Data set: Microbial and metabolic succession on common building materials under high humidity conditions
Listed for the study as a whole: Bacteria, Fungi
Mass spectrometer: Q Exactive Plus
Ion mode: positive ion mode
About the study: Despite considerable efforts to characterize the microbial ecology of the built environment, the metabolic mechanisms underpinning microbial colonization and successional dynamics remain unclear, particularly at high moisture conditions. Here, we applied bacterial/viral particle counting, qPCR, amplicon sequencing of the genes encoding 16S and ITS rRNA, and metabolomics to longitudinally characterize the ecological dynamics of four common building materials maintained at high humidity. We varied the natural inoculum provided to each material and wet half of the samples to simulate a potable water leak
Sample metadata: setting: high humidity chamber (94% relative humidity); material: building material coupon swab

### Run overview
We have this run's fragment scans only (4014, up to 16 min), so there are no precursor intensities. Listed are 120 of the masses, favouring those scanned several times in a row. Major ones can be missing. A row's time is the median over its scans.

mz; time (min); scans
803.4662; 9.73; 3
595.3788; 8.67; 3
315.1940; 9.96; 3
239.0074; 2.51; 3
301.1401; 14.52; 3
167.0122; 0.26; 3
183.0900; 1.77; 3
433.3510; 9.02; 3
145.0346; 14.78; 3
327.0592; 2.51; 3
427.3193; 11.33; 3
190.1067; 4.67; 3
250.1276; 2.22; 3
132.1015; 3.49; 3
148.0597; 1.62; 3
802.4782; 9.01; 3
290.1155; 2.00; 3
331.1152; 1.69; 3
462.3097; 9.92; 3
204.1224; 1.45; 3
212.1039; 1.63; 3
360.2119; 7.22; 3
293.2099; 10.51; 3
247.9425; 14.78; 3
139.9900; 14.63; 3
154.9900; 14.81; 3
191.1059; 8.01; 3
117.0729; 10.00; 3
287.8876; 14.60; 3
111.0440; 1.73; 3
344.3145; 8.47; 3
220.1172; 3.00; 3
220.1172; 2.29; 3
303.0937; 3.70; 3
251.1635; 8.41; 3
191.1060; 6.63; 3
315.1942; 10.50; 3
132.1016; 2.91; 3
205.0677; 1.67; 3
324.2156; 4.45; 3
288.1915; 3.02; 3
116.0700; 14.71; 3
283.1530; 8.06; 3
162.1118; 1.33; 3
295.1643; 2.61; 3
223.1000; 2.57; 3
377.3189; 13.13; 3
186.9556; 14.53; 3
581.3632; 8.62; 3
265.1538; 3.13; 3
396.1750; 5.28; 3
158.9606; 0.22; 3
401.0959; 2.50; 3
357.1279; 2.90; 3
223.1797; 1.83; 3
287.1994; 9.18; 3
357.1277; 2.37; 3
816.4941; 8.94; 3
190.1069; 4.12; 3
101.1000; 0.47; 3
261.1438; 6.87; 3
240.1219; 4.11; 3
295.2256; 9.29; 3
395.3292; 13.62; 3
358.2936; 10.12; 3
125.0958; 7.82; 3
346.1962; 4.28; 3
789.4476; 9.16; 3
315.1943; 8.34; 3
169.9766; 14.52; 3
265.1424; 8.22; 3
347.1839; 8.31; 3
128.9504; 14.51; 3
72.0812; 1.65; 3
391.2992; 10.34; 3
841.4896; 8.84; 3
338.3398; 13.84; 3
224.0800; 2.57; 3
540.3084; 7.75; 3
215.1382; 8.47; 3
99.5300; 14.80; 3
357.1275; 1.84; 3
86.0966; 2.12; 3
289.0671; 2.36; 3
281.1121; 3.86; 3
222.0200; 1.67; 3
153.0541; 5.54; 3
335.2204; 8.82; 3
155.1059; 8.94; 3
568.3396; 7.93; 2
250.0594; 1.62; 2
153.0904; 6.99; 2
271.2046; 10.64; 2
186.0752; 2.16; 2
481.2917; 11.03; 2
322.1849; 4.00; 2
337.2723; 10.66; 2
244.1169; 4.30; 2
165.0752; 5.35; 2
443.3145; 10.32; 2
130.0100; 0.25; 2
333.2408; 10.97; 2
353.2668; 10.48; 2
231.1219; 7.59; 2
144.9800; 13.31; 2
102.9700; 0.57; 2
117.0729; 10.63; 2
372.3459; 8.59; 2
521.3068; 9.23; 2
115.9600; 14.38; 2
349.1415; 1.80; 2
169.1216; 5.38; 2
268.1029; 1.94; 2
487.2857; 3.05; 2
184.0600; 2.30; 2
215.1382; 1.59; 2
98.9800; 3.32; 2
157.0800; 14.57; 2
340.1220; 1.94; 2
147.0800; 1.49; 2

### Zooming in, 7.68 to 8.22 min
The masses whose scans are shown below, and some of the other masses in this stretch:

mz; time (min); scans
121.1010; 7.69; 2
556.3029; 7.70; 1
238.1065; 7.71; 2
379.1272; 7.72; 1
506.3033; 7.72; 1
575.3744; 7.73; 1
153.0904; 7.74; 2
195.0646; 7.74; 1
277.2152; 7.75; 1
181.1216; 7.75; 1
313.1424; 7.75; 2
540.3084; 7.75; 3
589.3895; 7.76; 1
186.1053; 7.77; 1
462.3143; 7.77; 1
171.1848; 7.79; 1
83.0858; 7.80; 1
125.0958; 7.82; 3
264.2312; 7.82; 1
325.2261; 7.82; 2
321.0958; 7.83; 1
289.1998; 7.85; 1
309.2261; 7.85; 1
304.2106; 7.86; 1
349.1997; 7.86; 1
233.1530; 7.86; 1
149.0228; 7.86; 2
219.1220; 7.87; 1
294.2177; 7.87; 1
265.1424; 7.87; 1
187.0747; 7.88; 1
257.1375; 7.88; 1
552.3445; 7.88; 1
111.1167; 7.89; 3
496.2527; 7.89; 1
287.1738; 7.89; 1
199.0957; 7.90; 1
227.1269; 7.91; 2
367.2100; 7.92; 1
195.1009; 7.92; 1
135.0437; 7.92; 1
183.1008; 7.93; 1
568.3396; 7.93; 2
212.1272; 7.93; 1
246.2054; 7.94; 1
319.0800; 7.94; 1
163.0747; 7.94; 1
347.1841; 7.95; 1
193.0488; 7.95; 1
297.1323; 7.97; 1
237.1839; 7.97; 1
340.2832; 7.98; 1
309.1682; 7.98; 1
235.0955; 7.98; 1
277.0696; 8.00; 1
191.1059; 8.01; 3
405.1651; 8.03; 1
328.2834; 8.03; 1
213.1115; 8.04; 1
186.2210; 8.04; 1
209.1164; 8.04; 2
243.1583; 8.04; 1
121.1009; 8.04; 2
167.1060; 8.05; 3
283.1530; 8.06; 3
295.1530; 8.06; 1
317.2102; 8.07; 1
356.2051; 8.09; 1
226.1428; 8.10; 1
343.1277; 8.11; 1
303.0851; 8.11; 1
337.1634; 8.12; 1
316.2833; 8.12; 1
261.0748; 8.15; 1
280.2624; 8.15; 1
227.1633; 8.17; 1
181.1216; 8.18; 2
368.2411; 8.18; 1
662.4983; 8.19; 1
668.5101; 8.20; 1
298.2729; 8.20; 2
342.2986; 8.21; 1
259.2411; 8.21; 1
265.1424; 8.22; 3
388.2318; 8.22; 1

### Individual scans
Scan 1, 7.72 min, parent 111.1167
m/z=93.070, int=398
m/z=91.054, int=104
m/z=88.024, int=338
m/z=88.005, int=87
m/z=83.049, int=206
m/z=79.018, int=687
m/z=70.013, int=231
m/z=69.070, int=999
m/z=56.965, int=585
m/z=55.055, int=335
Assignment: Ion formula probably C8H15+. This scan alone may not settle the call.

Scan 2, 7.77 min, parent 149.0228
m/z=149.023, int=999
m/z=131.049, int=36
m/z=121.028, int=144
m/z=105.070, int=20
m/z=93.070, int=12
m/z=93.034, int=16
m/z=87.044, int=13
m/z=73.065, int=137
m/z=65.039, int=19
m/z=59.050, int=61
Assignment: Composition C8H5O3+; not identified further. This scan alone may not settle the call.

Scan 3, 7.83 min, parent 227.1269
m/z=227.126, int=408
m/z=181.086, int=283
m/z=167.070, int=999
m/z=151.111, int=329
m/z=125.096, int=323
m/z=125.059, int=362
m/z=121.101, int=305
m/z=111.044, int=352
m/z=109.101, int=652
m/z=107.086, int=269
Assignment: Composition C12H19O4+; not identified further. This scan alone may not settle the call. Confidence 0.97.
Peaks: 107.086 C8H11+; 109.101 C8H13+; 111.044 C6H7O2+; 121.101 C9H13+; 125.059 C7H9O2+; 125.096 C8H13O+; 151.111 C10H15O+; 167.070 C9H11O3+; 181.086 C10H13O3+; 227.126 C12H19O4+ precursor

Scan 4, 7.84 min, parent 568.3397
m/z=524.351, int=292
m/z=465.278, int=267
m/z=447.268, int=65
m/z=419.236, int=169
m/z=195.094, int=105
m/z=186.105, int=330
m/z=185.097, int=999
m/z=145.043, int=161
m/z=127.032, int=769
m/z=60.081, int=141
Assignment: Losses from the precursor: CO2 to 524.351. By mass alone: 60.081 C3H10N+. Formula candidates: C29H50N3O6S+ 0.09. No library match.

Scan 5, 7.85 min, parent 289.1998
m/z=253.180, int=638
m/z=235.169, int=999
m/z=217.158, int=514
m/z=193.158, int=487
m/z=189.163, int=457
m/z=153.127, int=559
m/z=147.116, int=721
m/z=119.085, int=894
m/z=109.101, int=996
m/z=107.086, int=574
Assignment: Ion C15H29O5+, likely [M+H]+ of C15H28O5; structure open. Confidence 0.92.
Peaks: 107.086 C8H11+; 109.101 C8H13+; 119.085 C9H11+; 147.116 C11H15+; 153.127 C10H17O+; 189.163 C14H21+; 193.158 C13H21O+; 217.158 C15H21O+; 235.169 C15H23O2+; 253.180 C15H25O3+

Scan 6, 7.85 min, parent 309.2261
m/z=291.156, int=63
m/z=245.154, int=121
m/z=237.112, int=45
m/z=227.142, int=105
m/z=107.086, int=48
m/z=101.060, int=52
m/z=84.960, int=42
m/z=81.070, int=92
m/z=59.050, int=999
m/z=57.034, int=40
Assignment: Ion C15H33O6+, likely [M+H]+ of C15H32O6; structure open. Confidence 0.91. Class: Organooxygen compounds.
Peaks: 57.034 C3H5O+; 59.050 C3H7O+; 81.070 C6H9+; 101.060 C5H9O2+; 107.086 C8H11+

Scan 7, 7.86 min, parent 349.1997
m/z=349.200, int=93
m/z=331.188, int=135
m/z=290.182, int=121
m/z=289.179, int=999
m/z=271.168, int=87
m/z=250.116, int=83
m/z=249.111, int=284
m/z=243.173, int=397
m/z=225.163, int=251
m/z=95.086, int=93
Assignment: Composition C20H29O5+; not identified further. Confidence 1.00.
Peaks: 95.086 C7H11+; 225.163 C17H21+; 243.173 C17H23O+; 249.111 C14H17O4+; 289.179 C18H25O3+; 349.200 C20H29O5+ precursor

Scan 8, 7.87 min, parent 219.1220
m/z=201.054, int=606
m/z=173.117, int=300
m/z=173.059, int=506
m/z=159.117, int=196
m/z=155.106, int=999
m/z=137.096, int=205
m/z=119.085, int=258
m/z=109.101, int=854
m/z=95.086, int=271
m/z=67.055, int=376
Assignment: [M+H]+ of C10H18O5; a weak lead is 2-Hydroxydecanedioic acid, O=C(O)CCCCCCCC(O)C(=O)O or something close to it. Confidence 0.50.
Candidates for C10H18O5 [M+H]+, with the chance of each: 2-Hydroxydecanedioic acid, O=C(O)CCCCCCCC(O)C(=O)O 35%; none of these 65%
Peaks: 67.055 C5H7+; 95.086 C7H11+; 109.101 C8H13+; 119.085 C9H11+; 137.096 C9H13O+; 155.106 C9H15O2+; 173.117 C9H17O3+

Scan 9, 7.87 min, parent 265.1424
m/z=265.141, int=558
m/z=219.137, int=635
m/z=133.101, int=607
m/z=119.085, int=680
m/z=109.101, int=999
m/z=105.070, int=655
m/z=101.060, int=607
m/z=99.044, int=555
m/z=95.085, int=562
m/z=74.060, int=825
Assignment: Ion C15H21O4+, likely [M+H]+ of C15H20O4; structure open. Confidence 0.92.
Peaks: 95.085 C7H11+; 99.044 C5H7O2+; 101.060 C5H9O2+; 105.070 C8H9+; 109.101 C8H13+; 119.085 C9H11+; 133.101 C10H13+; 219.137 C14H19O2+; 265.141 C15H21O4+ precursor

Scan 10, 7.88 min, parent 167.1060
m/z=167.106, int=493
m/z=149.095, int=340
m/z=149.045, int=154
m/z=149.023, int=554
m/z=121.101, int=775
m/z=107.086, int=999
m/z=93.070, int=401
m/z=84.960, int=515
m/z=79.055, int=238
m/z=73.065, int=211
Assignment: Ion C10H15O2+, likely [M+H]+ of C10H14O2; structure open. Confidence 0.79.
Candidates for C10H14O2 [M+H]+, with the chance of each: C=C(C)C1CC(=O)C2(C)OC2C1 18%; Nepetalactone, CC1=COC(=O)C2C(C)CCC12 11%; Wine lactone, CC1=CC2OC(=O)C(C)C2CC1 7%; none of these 64%
Peaks: 73.065 C4H9O+; 79.055 C6H7+; 93.070 C7H9+; 107.086 C8H11+; 121.101 C9H13+; 149.095 C10H13O+; 167.106 C10H15O2+ precursor

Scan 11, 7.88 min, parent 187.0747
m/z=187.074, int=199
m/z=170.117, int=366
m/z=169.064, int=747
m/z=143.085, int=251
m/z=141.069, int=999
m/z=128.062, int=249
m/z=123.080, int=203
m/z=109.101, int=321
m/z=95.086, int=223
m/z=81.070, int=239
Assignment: Ion C12H11O2+, likely [M+H]+ of C12H10O2; structure open. Confidence 0.91.
Peaks: 128.062 C10H8+•; 141.069 C11H9+; 143.085 C11H11+; 169.064 C12H9O+; 187.074 C12H11O2+ precursor

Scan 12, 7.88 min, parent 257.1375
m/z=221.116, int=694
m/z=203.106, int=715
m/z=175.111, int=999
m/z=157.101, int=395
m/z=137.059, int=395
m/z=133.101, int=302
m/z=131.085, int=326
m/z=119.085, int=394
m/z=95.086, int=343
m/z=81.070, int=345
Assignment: Composition C13H21O5+; not identified further. Confidence 1.00.
Peaks: 81.070 C6H9+; 95.086 C7H11+; 119.085 C9H11+; 131.085 C10H11+; 133.101 C10H13+; 137.059 C8H9O2+; 157.101 C12H13+; 175.111 C12H15O+; 203.106 C13H15O2+

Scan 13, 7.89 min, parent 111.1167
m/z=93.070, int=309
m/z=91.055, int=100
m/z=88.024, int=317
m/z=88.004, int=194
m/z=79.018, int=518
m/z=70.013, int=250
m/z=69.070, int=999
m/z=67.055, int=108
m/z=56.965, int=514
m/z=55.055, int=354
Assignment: Composition C8H15+; not identified further. This scan alone may not settle the call.

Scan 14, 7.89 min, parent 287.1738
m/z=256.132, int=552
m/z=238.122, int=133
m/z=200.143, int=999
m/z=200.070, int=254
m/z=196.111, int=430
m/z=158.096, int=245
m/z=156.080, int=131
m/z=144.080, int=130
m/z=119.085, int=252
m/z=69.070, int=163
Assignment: Ion C17H23N2O2+, likely [M+H]+ of C17H22N2O2; structure open. Confidence 0.97.
Candidates for C17H22N2O2 [M+H]+, with the chance of each: CNC(Cc1c[nH]c2cccc(CC=C(C)C)c12)C(=O)O 27%; CC(C)=CCC12CC(C(=O)O)N(C)C1Nc1ccccc12 (in silico) 5%; none of these 68%
Peaks: 69.070 C5H9+; 119.085 C9H11+; 144.080 C10H10N+; 156.080 C11H10N+; 158.096 C11H12N+; 196.111 C14H14N+; 200.070 C12H10NO2+; 200.143 C14H18N+; 238.122 C16H16NO+; 256.132 C16H18NO2+

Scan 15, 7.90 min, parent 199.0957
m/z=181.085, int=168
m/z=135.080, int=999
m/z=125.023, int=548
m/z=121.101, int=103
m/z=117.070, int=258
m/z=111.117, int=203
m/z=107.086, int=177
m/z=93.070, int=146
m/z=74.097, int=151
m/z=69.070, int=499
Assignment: Ion C10H15O4+, likely [M+H]+ of C10H14O4; structure open. Confidence 0.94.
Peaks: 69.070 C5H9+; 93.070 C7H9+; 107.086 C8H11+; 111.117 C8H15+; 117.070 C9H9+; 121.101 C9H13+; 125.023 C6H5O3+; 135.080 C9H11O+; 181.085 C10H13O3+

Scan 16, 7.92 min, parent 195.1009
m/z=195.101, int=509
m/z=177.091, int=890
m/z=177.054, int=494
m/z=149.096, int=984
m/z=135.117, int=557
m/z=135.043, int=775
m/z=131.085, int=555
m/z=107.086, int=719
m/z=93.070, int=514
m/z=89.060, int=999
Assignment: Composition C11H15O3+; not identified further. Confidence 0.99.
Peaks: 93.070 C7H9+; 107.086 C8H11+; 131.085 C10H11+; 135.043 C8H7O2+; 149.096 C10H13O+; 177.091 C11H13O2+; 195.101 C11H15O3+ precursor

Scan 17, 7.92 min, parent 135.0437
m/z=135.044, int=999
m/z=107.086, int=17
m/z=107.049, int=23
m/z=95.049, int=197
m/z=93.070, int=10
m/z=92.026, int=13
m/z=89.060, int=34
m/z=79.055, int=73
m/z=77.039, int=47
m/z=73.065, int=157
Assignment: Composition C8H7O2+; not identified further. Confidence 1.00.
Peaks: 77.039 C6H5+; 79.055 C6H7+; 107.049 C7H7O+; 135.044 C8H7O2+ precursor

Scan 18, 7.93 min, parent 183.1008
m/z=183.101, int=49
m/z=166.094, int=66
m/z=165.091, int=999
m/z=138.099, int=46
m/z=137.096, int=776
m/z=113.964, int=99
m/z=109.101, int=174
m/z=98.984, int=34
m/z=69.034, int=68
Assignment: Comes out with scan 8, and together they fit one molecule, C10H18O5, as [M+H]+ there and [M+H-2H2O]+ here. That would make the ion C10H15O3+.
Peaks: 69.034 C4H5O+; 109.101 C8H13+; 137.096 C9H13O+; 165.091 C10H13O2+; 183.101 C10H15O3+ precursor

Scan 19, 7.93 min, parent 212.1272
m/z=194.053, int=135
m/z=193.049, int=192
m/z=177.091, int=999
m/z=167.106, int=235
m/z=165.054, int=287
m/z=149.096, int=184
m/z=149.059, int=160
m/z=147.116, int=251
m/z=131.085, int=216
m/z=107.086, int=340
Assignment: Ion C11H18NO3+, likely [M+NH4]+ of C11H14O3; structure open. Confidence 0.98.
Peaks: 107.086 C8H11+; 131.085 C10H11+; 149.059 C9H9O2+; 149.096 C10H13O+; 167.106 C10H15O2+; 177.091 C11H13O2+

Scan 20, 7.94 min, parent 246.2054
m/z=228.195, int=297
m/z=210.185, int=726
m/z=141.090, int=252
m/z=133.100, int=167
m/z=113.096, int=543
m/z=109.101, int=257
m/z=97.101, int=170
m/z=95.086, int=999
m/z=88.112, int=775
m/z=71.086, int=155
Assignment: Composition C13H28NO3+; not identified further. Confidence 1.00.
Peaks: 71.086 C5H11+; 95.086 C7H11+; 97.101 C7H13+; 109.101 C8H13+; 113.096 C7H13O+; 133.100 C10H13+; 210.185 C13H24NO+; 228.195 C13H26NO2+

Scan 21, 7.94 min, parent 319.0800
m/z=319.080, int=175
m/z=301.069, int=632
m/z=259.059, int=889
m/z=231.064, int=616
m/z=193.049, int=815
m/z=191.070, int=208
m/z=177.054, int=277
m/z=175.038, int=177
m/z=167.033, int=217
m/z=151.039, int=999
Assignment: Composition C16H15O7+; not identified further. Another ion of the same compound would help confirm this. Confidence 0.90.
Peaks: 151.039 C8H7O3+; 167.033 C8H7O4+; 175.038 C10H7O3+; 177.054 C10H9O3+; 191.070 C11H11O3+; 193.049 C10H9O4+; 231.064 C13H11O4+; 259.059 C14H11O5+; 301.069 C16H13O6+; 319.080 C16H15O7+ precursor

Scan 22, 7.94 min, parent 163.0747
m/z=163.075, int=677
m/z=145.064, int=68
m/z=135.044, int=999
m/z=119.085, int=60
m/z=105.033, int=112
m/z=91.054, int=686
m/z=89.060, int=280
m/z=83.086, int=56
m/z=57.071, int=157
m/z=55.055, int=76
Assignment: Composition C10H11O2+; not identified further. Confidence 1.00.
Peaks: 55.055 C4H7+; 91.054 C7H7+; 105.033 C7H5O+; 119.085 C9H11+; 135.044 C8H7O2+; 145.064 C10H9O+; 163.075 C10H11O2+ precursor

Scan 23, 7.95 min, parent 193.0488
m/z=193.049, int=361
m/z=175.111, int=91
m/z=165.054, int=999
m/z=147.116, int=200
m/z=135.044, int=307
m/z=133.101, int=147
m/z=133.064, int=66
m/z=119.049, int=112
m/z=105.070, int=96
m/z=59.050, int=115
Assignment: Composition C10H9O4+; not identified further. Confidence 1.00.
Peaks: 105.070 C8H9+; 119.049 C8H7O+; 135.044 C8H7O2+; 165.054 C9H9O3+; 193.049 C10H9O4+ precursor

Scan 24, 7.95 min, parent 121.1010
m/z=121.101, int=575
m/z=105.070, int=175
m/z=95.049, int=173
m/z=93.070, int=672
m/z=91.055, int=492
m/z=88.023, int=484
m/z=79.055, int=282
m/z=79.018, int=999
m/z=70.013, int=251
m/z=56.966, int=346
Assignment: Composition C9H13+; not identified further. This scan alone may not settle the call.

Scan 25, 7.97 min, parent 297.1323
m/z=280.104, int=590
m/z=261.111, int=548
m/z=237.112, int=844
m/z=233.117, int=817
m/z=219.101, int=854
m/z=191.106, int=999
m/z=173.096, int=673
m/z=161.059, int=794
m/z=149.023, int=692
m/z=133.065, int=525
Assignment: Ion C15H21O6+, likely [M+H]+ of C15H20O6; structure open. Confidence 0.93.
Candidates for C15H20O6 [M+H]+, with the chance of each: Cyclocalopin A, CC1=CCC2(C(O)C1=O)C1C(C)COC(=O)C1OC2(C)O 42%; CC1C(=O)CC2C(C)C(=O)OC3OC4(C)CCC1C32OO4 5%; none of these 53%
Peaks: 133.065 C9H9O+; 149.023 C8H5O3+; 161.059 C10H9O2+; 173.096 C12H13O+; 191.106 C12H15O2+; 219.101 C13H15O3+; 233.117 C14H17O3+; 237.112 C13H17O4+

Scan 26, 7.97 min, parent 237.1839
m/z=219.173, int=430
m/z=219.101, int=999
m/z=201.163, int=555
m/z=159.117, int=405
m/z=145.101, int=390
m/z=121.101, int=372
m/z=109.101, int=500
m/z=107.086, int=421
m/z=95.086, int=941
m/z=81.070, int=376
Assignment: Ion C15H25O2+, likely [M+H]+ of C15H24O2; structure open. Confidence 0.85.
Candidates for C15H24O2 [M+H]+, with the chance of each: Capsidiol, C=C(C)C1CC=C2C(O)CC(O)C(C)C2(C)C1 14%; none of these 86%
Peaks: 81.070 C6H9+; 95.086 C7H11+; 107.086 C8H11+; 109.101 C8H13+; 121.101 C9H13+; 159.117 C12H15+; 201.163 C15H21+; 219.173 C15H23O+

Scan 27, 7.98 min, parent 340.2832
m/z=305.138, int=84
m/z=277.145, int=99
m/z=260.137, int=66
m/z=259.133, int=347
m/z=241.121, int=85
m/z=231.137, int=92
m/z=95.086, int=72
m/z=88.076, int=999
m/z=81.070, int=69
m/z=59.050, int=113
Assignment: Composition C20H38NO3+; not identified further. Confidence 0.98.
Peaks: 59.050 C3H7O+; 81.070 C6H9+; 88.076 C4H10NO+; 95.086 C7H11+

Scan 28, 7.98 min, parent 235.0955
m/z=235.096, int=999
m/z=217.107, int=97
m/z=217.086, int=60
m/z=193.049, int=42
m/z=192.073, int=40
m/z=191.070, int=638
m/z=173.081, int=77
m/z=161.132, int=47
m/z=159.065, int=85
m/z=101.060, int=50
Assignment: Composition C13H15O4+; not identified further. Confidence 1.00.
Peaks: 101.060 C5H9O2+; 159.065 C7H11O4+; 191.070 C11H11O3+; 193.049 C10H9O4+; 217.086 C13H13O3+; 235.096 C13H15O4+ precursor

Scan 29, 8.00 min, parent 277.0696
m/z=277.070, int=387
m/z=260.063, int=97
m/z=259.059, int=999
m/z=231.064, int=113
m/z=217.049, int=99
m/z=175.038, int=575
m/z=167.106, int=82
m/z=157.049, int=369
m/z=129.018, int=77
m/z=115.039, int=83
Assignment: Ion C14H13O6+, likely [M+H]+ of C14H12O6; structure open. Confidence 0.92.
Peaks: 115.039 C5H7O3+; 129.018 C5H5O4+; 157.049 C7H9O4+; 175.038 C10H7O3+; 217.049 C12H9O4+; 231.064 C13H11O4+; 259.059 C14H11O5+; 277.070 C14H13O6+ precursor

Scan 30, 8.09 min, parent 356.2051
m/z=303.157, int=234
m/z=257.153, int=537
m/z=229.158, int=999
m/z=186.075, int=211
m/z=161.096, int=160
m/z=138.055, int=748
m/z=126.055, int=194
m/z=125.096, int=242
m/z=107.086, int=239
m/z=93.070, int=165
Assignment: Reads as calcium adduct ion (CaC12H34N3O6+). Confidence 0.50.

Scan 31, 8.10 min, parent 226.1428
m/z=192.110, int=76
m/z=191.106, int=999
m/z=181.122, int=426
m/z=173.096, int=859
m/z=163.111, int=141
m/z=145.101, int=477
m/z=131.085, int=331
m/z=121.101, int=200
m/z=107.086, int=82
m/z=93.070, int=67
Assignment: Composition C12H20NO3+; not identified further. Confidence 1.00.
Peaks: 93.070 C7H9+; 107.086 C8H11+; 121.101 C9H13+; 131.085 C10H11+; 145.101 C11H13+; 163.111 C11H15O+; 173.096 C12H13O+; 181.122 C11H17O2+; 191.106 C12H15O2+

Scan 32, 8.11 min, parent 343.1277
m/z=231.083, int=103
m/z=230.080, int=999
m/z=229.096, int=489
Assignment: Ion C18H19N2O5+, likely [M+H]+ of C18H18N2O5; structure open. Confidence 0.76.
Candidates for C18H18N2O5 [M+H]+, with the chance of each: Pestalamide B, CC(CC(=O)NC(=O)c1c[nH]c(Cc2ccccc2)cc1=O)C(=O)O 12%; none of these 88%
Peaks: 229.096 C13H13N2O2+; 230.080 C13H12NO3+

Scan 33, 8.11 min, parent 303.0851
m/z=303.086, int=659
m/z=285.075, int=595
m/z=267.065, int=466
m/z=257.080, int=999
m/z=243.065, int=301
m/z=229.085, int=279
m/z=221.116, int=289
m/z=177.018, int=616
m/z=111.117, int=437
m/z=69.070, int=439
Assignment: Ion C16H15O6+, likely [M+H]+ of C16H14O6; structure open. Confidence 0.90.
Candidates for C16H14O6 [M+H]+, with the chance of each: Oc1ccc2c(c1)COC21Cc2cc(O)c(O)cc2C(O)O1 7%; 2,5,7-trihydroxy-4'-methoxyisoflavanone, COc1ccc(C2C(=O)c3c(O)cc(O)cc3OC2O)cc1 5%; Nanaomycin A, CC1OC(CC(=O)O)CC2=C1C(=O)c1c(O)cccc1C2=O 3%; none of these 85%
Peaks: 69.070 C5H9+; 177.018 C9H5O4+; 229.085 C14H13O3+; 243.065 C14H11O4+; 257.080 C15H13O4+; 267.065 C16H11O4+; 285.075 C16H13O5+; 303.086 C16H15O6+ precursor

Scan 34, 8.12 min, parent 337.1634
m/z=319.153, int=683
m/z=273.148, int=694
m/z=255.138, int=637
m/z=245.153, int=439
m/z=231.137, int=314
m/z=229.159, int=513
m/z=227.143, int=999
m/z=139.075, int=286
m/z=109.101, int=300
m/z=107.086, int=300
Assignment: Ion C18H25O6+, likely [M+H]+ of C18H24O6; structure open. Confidence 0.94.
Peaks: 107.086 C8H11+; 109.101 C8H13+; 139.075 C8H11O2+; 227.143 C16H19O+; 229.159 C16H21O+; 231.137 C15H19O2+; 245.153 C16H21O2+; 255.138 C17H19O2+; 273.148 C17H21O3+; 319.153 C18H23O5+

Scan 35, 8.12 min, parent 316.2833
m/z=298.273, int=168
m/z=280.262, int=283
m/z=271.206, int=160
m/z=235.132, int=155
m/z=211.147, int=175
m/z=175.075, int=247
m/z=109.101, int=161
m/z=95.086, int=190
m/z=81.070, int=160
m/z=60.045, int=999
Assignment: Composition C18H38NO3+; not identified further. Confidence 0.99.
Peaks: 60.045 C2H6NO+; 81.070 C6H9+; 95.086 C7H11+; 109.101 C8H13+; 280.262 C18H34NO+; 298.273 C18H36NO2+

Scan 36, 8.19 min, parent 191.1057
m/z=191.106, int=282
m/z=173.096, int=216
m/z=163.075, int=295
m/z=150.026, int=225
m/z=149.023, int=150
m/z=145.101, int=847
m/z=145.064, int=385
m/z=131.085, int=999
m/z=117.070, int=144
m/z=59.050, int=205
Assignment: Composition C12H15O2+; not identified further. Confidence 1.00.
Peaks: 59.050 C3H7O+; 117.070 C9H9+; 131.085 C10H11+; 145.064 C10H9O+; 145.101 C11H13+; 163.075 C10H11O2+; 173.096 C12H13O+; 191.106 C12H15O2+ precursor

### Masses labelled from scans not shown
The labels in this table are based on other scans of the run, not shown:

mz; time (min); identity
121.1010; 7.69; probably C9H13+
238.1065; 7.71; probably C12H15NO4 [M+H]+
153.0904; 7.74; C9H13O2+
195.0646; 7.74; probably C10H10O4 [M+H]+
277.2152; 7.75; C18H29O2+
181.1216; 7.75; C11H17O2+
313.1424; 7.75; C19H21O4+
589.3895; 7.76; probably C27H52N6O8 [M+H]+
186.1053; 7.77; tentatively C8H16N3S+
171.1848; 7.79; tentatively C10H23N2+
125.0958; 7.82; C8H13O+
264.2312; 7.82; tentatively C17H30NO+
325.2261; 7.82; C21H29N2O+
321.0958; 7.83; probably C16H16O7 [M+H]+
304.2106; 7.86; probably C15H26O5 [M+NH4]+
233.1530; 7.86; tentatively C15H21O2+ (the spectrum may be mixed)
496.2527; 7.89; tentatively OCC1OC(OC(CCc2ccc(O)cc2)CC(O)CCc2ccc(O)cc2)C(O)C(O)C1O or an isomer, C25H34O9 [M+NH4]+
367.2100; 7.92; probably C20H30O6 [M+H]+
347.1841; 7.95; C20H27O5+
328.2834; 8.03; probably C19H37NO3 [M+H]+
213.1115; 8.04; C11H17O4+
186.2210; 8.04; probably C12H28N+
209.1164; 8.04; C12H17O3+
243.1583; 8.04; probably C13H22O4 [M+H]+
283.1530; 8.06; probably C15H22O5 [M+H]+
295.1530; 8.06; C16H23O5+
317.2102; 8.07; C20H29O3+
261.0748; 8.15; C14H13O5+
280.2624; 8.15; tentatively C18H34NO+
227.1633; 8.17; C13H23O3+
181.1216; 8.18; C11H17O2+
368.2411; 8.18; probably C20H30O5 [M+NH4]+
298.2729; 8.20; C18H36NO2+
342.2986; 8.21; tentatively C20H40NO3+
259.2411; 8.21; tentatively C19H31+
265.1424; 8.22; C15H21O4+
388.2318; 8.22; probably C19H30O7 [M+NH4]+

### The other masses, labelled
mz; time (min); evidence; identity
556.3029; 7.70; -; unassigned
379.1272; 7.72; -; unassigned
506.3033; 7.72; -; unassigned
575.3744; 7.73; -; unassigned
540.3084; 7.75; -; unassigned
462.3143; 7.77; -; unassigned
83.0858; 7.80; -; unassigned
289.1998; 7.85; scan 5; probably C15H28O5 [M+H]+
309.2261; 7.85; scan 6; probably C15H32O6 [M+H]+
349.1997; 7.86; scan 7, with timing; probably [M+H-H2O]+ of the molecule that gives 367.2100 (C20H30O6)
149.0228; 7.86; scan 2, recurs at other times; probably C8H5O3+ (perhaps background, or a peak's tail)
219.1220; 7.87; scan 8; tentatively 2-Hydroxydecanedioic acid or an isomer, C10H18O5 [M+H]+
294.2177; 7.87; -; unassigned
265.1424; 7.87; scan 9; probably C15H20O4 [M+H]+
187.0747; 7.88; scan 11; probably C12H10O2 [M+H]+
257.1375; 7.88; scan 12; C13H21O5+
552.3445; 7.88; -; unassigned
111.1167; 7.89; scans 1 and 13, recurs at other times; tentatively C8H15+ (perhaps background, or a peak's tail)
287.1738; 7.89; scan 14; probably C17H22N2O2 [M+H]+
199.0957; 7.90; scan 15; probably C10H14O4 [M+H]+
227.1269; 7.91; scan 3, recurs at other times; probably C12H19O4+ (perhaps background, or a peak's tail)
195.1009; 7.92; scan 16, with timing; probably [M+H]+ of the molecule that gives 212.1272 (C11H14O3)
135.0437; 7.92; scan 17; C8H7O2+
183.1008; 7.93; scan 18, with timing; probably [M+H-2H2O]+ of the molecule that gives 219.1220 (tentatively 2-Hydroxydecanedioic acid or an isomer)
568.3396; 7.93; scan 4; unassigned
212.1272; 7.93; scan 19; probably C11H14O3 [M+NH4]+
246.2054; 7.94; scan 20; C13H28NO3+
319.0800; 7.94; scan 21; probably C16H15O7+
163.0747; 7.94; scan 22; C10H11O2+
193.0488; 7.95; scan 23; C10H9O4+
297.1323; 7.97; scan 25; probably C15H20O6 [M+H]+
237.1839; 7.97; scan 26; probably C15H24O2 [M+H]+
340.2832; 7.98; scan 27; C20H38NO3+
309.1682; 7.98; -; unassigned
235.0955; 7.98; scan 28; C13H15O4+
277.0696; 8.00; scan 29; probably C14H12O6 [M+H]+
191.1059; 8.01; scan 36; C12H15O2+
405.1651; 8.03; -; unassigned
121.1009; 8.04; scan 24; probably C9H13+
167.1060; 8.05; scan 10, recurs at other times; probably C10H14O2 [M+H]+ (perhaps background, or a peak's tail)
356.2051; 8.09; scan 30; probably a calcium adduct ion
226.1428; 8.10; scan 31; C12H20NO3+
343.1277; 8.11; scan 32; probably C18H18N2O5 [M+H]+
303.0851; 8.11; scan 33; probably C16H14O6 [M+H]+
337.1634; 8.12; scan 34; probably C18H24O6 [M+H]+
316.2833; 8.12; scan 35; C18H38NO3+
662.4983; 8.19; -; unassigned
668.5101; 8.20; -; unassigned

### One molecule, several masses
- At 7.87 min, 2 masses probably come from one molecule, tentatively 2-Hydroxydecanedioic acid or an isomer (C10H18O5): 219.1220 [M+H]+ and 183.1008 [M+H-2H2O]+.
- At 7.92 min, 2 masses probably come from one molecule, C20H30O6: 367.2100 [M+H]+ and 349.1997 [M+H-H2O]+.
- At 7.93 min, 2 masses probably come from one molecule, C11H14O3: 212.1272 [M+NH4]+ and 195.1009 [M+H]+.